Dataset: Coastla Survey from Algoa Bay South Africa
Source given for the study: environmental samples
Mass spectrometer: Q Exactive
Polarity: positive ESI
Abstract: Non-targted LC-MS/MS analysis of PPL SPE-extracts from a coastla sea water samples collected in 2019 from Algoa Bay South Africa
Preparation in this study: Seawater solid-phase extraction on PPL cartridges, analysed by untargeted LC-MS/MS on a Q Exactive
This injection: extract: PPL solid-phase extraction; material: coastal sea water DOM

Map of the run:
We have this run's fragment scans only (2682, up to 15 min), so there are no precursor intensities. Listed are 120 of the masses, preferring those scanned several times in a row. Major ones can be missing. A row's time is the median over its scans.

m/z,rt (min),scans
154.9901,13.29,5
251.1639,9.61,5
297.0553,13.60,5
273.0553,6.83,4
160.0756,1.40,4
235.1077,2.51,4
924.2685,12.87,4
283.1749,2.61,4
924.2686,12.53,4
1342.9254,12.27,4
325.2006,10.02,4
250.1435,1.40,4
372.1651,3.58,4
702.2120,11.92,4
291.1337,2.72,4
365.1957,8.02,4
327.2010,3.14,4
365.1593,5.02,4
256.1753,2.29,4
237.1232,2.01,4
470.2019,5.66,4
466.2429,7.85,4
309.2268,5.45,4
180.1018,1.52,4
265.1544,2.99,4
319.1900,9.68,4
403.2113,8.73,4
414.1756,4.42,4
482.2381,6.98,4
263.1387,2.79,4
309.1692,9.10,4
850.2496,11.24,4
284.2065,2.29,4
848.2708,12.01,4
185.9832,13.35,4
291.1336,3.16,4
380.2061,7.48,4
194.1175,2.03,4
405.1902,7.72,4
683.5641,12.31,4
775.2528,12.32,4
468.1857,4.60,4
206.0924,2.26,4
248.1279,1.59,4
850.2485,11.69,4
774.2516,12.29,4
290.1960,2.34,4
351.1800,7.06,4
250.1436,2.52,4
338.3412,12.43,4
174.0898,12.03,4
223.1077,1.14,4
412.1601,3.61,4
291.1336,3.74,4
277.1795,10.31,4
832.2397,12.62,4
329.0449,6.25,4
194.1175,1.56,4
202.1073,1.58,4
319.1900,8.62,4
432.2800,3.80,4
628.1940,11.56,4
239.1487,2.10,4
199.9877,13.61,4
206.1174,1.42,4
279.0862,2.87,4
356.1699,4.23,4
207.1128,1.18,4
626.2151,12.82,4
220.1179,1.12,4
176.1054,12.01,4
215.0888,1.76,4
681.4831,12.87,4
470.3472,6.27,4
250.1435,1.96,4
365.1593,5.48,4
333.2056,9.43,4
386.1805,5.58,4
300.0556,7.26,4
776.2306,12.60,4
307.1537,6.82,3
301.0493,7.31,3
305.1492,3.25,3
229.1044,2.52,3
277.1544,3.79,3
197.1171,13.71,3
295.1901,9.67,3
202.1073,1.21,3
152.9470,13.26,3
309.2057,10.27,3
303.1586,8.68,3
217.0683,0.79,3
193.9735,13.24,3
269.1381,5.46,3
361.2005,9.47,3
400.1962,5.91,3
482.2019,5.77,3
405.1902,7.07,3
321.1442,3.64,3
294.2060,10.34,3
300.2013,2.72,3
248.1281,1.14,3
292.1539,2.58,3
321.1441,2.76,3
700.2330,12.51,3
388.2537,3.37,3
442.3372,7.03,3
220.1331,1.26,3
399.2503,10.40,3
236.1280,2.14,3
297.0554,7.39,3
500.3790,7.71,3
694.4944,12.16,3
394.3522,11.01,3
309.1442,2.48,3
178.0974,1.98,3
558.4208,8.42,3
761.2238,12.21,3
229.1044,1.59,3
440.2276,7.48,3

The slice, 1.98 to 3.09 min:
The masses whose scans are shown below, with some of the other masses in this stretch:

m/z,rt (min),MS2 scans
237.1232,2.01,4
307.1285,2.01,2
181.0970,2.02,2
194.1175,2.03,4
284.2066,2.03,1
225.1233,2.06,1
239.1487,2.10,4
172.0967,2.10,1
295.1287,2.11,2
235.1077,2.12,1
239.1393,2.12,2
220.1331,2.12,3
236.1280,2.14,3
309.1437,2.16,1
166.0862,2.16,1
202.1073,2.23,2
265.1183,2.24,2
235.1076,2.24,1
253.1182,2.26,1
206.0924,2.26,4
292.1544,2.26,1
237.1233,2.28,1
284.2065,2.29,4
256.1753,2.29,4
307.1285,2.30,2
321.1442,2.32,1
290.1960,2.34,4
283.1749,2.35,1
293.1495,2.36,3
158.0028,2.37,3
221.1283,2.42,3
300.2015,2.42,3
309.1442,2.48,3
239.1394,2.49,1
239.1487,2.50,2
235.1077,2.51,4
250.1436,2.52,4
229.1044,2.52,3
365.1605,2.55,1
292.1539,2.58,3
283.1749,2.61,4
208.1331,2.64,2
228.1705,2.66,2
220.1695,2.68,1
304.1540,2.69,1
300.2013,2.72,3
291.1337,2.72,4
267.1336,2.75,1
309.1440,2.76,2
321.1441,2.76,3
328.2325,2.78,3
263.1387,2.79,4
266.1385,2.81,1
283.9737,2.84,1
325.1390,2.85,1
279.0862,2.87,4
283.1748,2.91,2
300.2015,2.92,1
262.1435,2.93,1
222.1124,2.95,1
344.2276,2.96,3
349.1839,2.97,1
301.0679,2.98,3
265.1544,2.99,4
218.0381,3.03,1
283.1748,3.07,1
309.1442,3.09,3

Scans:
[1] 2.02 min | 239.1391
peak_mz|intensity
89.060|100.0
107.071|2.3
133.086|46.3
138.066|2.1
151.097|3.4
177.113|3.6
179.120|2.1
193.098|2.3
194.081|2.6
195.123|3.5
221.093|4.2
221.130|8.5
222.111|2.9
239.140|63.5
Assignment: C12H19N2O3+; most likely C12H18N2O3 as [M+H]+. No structure assigned. Estimated probability 0.84.
Candidates for C12H18N2O3 [M+H]+, with the chance of each: 15% Secobarbital, C=CCC1(C(C)CCC)C(O)=NC(=O)N=C1O; 85% not listed

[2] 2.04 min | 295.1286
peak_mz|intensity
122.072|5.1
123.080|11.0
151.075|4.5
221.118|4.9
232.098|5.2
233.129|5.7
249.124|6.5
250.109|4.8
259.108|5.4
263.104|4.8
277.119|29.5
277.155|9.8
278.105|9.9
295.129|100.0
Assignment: Composition C14H19N2O5+; not identified further. Estimated probability 1.00.
Candidates for C14H18N2O5 [M+H]+, with the chance of each: 7% NC(=O)CCC(NC(Cc1ccccc1)C(=O)O)C(=O)O; 5% Glutamylphenylalanine, NC(CCC(=O)NC(Cc1ccccc1)C(=O)O)C(=O)O; 88% not listed

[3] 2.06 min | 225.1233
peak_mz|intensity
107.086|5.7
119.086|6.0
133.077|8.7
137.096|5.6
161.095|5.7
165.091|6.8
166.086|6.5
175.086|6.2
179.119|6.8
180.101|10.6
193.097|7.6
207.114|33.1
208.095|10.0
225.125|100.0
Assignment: Mass differences fit H2O to 207.114, CH4O to 193.097, CH3NO to 180.101, CH2O2 to 179.119. C11H17N2O3+; most likely C11H16N2O3 as [M+H]+. No structure assigned. Estimated probability 0.85.
Candidates for C11H16N2O3 [M+H]+, with the chance of each: 16% Butalbital, C=CCC1(CC(C)C)C(=O)NC(=O)NC1=O; 5% Vinbarbital, CCC=C(C)C1(CC)C(=O)NC(=O)NC1=O; 79% not listed

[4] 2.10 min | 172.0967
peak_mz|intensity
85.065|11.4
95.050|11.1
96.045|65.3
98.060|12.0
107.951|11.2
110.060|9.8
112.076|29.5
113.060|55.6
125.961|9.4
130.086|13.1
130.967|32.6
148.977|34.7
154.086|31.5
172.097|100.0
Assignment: Composition C8H14NO3+; not identified further. Estimated probability 0.99.

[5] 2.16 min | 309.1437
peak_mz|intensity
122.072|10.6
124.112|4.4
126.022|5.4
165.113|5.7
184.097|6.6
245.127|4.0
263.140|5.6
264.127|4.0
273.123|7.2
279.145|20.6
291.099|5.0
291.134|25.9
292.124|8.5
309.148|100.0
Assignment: Mass differences fit H2O to 291.134, 2 H2O to 273.123, CH2O2 to 263.140, CH2O2 + H2O to 245.127. Low-mass fragments fit 165.113 C8H13N4+, 124.112 C8H14N+, 122.072 C6H8N3+.

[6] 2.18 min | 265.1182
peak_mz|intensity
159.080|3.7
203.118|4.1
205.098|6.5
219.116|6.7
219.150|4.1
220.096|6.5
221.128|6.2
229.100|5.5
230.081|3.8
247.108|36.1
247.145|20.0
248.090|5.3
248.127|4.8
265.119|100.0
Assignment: Mass differences fit H2O to 247.108, H2O + NH3 to 230.081, CO2 to 221.128, C2H4O2 to 205.098. Tentative composition C13H17N2O4+. Estimated probability 0.75.

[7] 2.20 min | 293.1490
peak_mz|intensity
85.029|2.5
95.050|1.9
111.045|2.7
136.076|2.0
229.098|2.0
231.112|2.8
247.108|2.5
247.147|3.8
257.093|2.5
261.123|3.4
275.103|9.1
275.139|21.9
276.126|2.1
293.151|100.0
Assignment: Mass differences fit H2O to 275.139, CH4O to 261.123, C2H6O to 247.108. C15H21N2O4+; most likely C15H20N2O4 as [M+H]+. No structure assigned. Estimated probability 0.78.

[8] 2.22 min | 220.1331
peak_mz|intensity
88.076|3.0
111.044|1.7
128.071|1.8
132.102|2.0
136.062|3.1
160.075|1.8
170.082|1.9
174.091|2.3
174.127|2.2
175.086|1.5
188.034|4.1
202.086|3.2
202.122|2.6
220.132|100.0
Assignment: Mass differences fit H2O to 202.122, CH2O2 to 174.127, C2H6O to 174.091. C13H18NO2+; most likely C13H17NO2 as [M+H]+. No structure assigned. Estimated probability 0.78.

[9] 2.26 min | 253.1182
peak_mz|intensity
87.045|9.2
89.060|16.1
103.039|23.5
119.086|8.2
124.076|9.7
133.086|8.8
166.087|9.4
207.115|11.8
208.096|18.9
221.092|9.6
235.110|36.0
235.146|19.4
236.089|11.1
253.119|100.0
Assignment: Mass differences fit CH4O to 221.092, C5H7NO3 to 124.076. Composition C12H17N2O4+; not identified further. Estimated probability 0.99.

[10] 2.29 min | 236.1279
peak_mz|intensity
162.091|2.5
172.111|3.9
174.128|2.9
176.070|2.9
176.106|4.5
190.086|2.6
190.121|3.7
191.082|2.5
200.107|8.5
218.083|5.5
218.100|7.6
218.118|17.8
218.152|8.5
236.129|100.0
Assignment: Mass differences fit H2O to 218.118, 2 H2O to 200.107, C2H6O to 190.086, CH2O2 + H2O to 172.111. C13H18NO3+; most likely C13H17NO3 as [M+H]+. No structure assigned. Estimated probability 0.73.

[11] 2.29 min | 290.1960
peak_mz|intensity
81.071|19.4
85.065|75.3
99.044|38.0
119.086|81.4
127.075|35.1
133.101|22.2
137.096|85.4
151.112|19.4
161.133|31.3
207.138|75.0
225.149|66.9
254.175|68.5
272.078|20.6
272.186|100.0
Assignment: Composition C14H28NO5+; not identified further. Estimated probability 0.99.

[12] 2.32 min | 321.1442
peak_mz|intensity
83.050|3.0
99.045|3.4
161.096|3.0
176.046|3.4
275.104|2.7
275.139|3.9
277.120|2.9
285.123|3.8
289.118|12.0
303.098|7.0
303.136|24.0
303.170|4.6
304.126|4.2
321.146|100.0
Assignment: Mass differences fit CH4O to 289.118, 2 H2O to 285.123, CH2O2 to 275.139. C16H21N2O5+; most likely C16H20N2O5 as [M+H]+. No structure assigned.

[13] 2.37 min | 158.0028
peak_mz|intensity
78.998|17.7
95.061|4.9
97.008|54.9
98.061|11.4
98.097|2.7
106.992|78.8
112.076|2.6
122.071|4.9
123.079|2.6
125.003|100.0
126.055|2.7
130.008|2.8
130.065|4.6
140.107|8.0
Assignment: Unknown.

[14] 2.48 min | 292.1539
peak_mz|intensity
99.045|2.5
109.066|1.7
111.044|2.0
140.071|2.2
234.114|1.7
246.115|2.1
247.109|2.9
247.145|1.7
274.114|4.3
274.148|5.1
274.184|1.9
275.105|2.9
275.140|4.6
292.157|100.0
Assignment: Low-mass fragments fit 140.071 C7H10NO2+, 111.044 C6H7O2+, 99.045 C5H7O2+.

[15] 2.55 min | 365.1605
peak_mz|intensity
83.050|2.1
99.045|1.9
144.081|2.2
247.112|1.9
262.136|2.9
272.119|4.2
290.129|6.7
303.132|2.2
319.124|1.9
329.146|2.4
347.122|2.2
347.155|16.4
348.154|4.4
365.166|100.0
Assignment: Mass differences fit C2H5NO2 to 290.129. Low-mass fragments fit 144.081 C10H10N+.

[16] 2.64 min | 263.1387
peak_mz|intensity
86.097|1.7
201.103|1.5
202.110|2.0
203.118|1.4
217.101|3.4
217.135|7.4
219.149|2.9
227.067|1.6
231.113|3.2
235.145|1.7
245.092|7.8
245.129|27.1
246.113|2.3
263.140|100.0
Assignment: Composition C14H19N2O3+; not identified further. Estimated probability 0.99.

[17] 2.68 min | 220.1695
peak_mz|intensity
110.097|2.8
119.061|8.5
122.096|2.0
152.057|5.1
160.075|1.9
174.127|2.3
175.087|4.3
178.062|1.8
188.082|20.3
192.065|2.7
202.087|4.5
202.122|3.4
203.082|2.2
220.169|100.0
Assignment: Mass differences fit C2H6O to 174.127. Tentative composition C14H22NO+.

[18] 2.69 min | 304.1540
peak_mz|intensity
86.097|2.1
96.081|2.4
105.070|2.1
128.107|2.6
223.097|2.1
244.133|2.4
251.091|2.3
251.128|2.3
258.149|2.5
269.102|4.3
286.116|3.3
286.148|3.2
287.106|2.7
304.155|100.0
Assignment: Mass differences fit CH2O2 to 258.149, C2H4O2 to 244.133. Tentative composition C17H22NO4+. Estimated probability 0.90.
Candidates for C17H21NO4 [M+H]+, with the chance of each: 23% Hydromorphinol, CN1CCC23c4c5ccc(O)c4OC2C(O)CCC3(O)C1C5; 4% Solanapyrone F, CC1C=CC2CC(O)CCC2C1c1cc(N)c(C=O)c(=O)o1; 73% not listed

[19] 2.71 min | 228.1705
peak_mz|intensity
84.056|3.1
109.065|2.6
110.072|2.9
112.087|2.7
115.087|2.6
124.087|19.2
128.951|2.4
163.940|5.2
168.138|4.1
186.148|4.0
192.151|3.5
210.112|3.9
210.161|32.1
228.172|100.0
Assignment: Composition C11H22N3O2+; not identified further. Estimated probability 0.91.

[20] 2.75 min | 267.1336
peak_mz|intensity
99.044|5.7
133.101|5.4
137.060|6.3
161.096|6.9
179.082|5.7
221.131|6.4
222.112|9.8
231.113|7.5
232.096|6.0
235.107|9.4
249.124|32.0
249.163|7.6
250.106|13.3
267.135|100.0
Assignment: Composition C13H19N2O4+; not identified further. Estimated probability 0.98.

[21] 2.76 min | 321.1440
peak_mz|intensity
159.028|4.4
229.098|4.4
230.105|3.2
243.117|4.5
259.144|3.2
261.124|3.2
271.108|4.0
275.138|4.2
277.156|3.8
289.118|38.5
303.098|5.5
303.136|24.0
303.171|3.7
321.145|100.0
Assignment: Composition C16H21N2O5+; not identified further. Estimated probability 1.00.

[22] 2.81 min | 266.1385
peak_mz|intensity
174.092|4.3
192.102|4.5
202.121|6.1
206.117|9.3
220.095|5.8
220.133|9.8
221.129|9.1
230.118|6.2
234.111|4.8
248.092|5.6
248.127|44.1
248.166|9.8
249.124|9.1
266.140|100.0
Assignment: Mass differences fit 2 H2O to 230.118, CH2O2 to 220.133, C2H4O2 to 206.117. Composition C14H20NO4+; not identified further.

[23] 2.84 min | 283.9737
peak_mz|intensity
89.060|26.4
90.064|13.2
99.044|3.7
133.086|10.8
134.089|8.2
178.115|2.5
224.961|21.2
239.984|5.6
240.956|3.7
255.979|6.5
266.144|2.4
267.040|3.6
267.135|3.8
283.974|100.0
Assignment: Mass differences fit CO to 255.979, CO2 to 239.984.

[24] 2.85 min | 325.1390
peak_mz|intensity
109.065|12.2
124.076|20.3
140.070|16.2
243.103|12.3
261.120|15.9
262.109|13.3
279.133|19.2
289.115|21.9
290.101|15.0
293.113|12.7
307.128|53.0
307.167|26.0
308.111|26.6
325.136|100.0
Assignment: Mass differences fit CH4O to 293.113, H2O + NH3 to 290.101, CH2O2 to 279.133. Low-mass fragments fit 124.076 C7H10NO+, 109.065 C7H9O+.

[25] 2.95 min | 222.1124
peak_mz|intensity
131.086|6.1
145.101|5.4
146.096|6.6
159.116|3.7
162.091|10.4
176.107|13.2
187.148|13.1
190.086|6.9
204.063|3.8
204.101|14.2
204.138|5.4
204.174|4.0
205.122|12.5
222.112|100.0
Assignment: Mass differences fit H2O to 204.101, CH4O to 190.086, CH2O2 to 176.107, C2H4O2 to 162.091. C12H16NO3+; most likely C12H15NO3 as [M+H]+. No structure assigned. Estimated probability 0.85.

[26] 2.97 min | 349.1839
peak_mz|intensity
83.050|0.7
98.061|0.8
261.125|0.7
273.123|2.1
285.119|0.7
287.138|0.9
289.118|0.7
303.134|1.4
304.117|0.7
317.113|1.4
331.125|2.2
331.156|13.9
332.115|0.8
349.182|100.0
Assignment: Tentative composition C14H30NaO8+. Another ion of the same compound would help confirm this.

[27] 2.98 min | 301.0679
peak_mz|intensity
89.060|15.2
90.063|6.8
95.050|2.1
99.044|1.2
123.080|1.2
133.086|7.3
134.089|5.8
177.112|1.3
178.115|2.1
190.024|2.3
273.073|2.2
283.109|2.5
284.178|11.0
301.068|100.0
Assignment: Mass differences fit CO to 273.073. Composition C14H14NaO6+; not identified further. Another ion of the same compound would help confirm this.

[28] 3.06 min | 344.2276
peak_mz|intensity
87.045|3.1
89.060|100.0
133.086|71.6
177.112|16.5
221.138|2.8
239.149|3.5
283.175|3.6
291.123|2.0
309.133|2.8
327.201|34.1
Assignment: C14H30O8, seen as [M+NH4]+; assigned to heptaethylene glycol, OCCOCCOCCOCCOCCOCCOCCO. Estimated probability 0.96.
Candidates for C14H30O8 [M+NH4]+, with the chance of each: 96% heptaethylene glycol, OCCOCCOCCOCCOCCOCCOCCO; 4% not listed

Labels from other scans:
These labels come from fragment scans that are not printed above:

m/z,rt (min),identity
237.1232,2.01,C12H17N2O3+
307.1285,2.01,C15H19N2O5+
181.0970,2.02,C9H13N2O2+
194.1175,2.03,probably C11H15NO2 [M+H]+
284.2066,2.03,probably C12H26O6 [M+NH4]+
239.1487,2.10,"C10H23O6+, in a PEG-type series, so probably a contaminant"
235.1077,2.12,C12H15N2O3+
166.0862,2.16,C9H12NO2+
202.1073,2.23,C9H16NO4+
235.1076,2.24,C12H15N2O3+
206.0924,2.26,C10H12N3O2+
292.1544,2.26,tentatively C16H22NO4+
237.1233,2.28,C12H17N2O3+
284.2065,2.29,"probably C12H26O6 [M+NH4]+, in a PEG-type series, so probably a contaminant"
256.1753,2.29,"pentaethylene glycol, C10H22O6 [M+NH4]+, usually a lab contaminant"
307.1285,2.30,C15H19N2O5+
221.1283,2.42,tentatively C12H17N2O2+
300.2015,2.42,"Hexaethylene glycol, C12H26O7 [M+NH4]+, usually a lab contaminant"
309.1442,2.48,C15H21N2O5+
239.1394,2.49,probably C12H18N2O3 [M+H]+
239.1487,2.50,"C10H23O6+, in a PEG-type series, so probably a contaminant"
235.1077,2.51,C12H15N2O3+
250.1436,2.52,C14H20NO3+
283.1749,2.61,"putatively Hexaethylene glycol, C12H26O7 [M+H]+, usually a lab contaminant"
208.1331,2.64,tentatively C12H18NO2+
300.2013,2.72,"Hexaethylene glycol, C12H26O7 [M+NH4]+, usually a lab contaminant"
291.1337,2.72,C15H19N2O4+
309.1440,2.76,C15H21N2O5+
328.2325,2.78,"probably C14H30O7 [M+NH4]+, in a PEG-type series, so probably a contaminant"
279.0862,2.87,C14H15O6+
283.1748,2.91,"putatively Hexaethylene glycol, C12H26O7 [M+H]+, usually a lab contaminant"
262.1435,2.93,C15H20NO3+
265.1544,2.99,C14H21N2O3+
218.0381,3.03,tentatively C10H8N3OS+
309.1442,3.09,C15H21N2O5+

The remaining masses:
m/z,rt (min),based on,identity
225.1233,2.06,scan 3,probably C11H16N2O3 [M+H]+
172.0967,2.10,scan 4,C8H14NO3+
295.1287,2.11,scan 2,C14H19N2O5+
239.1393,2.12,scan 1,probably C12H18N2O3 [M+H]+
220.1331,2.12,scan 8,probably C13H17NO2 [M+H]+
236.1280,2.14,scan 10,probably C13H17NO3 [M+H]+
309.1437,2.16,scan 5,not assigned
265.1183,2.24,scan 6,tentatively C13H17N2O4+
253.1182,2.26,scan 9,C12H17N2O4+
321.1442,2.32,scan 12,probably C16H20N2O5 [M+H]+
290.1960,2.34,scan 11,C14H28NO5+
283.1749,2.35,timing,"probably [M+H]+ of the molecule that gives 300.2015 (Hexaethylene glycol), usually a lab contaminant"
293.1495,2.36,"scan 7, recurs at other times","probably C15H20N2O4 [M+H]+ (perhaps background, or a peak's tail)"
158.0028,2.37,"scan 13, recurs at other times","not assigned (perhaps background, or a peak's tail)"
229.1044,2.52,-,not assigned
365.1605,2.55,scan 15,not assigned
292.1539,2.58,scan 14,not assigned
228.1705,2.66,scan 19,C11H22N3O2+
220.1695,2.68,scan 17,tentatively C14H22NO+
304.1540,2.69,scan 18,tentatively C17H22NO4+
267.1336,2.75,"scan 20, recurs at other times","C13H19N2O4+ (perhaps background, or a peak's tail)"
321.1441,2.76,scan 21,C16H21N2O5+
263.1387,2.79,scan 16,C14H19N2O3+
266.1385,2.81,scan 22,probably C14H20NO4+
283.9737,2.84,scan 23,not assigned
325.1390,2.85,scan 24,not assigned
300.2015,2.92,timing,"probably [M+NH4]+ of the molecule that gives 283.1748 (putatively Hexaethylene glycol), usually a lab contaminant"
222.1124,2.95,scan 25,probably C12H15NO3 [M+H]+
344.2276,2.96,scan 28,"heptaethylene glycol, C14H30O8 [M+NH4]+, usually a lab contaminant"
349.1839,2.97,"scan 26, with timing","probably [M+Na]+ of the molecule that gives 344.2276 (heptaethylene glycol), usually a lab contaminant"
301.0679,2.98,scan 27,probably C14H14NaO6+
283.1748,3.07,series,"likely an ethoxylated polymer, in a series with steps of C2H4O"

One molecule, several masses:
- At 2.42 min, 2 masses probably come from one molecule, Hexaethylene glycol (C12H26O7), usually a lab contaminant: 300.2015 [M+NH4]+ and 283.1749 [M+H]+.
- At 2.91 min, 2 masses probably come from one molecule, putatively Hexaethylene glycol (C12H26O7), usually a lab contaminant: 283.1748 [M+H]+ and 300.2015 [M+NH4]+.
- At 2.96 min, 2 masses probably come from one molecule, heptaethylene glycol (C14H30O8), usually a lab contaminant: 344.2276 [M+NH4]+ and 349.1839 [M+Na]+.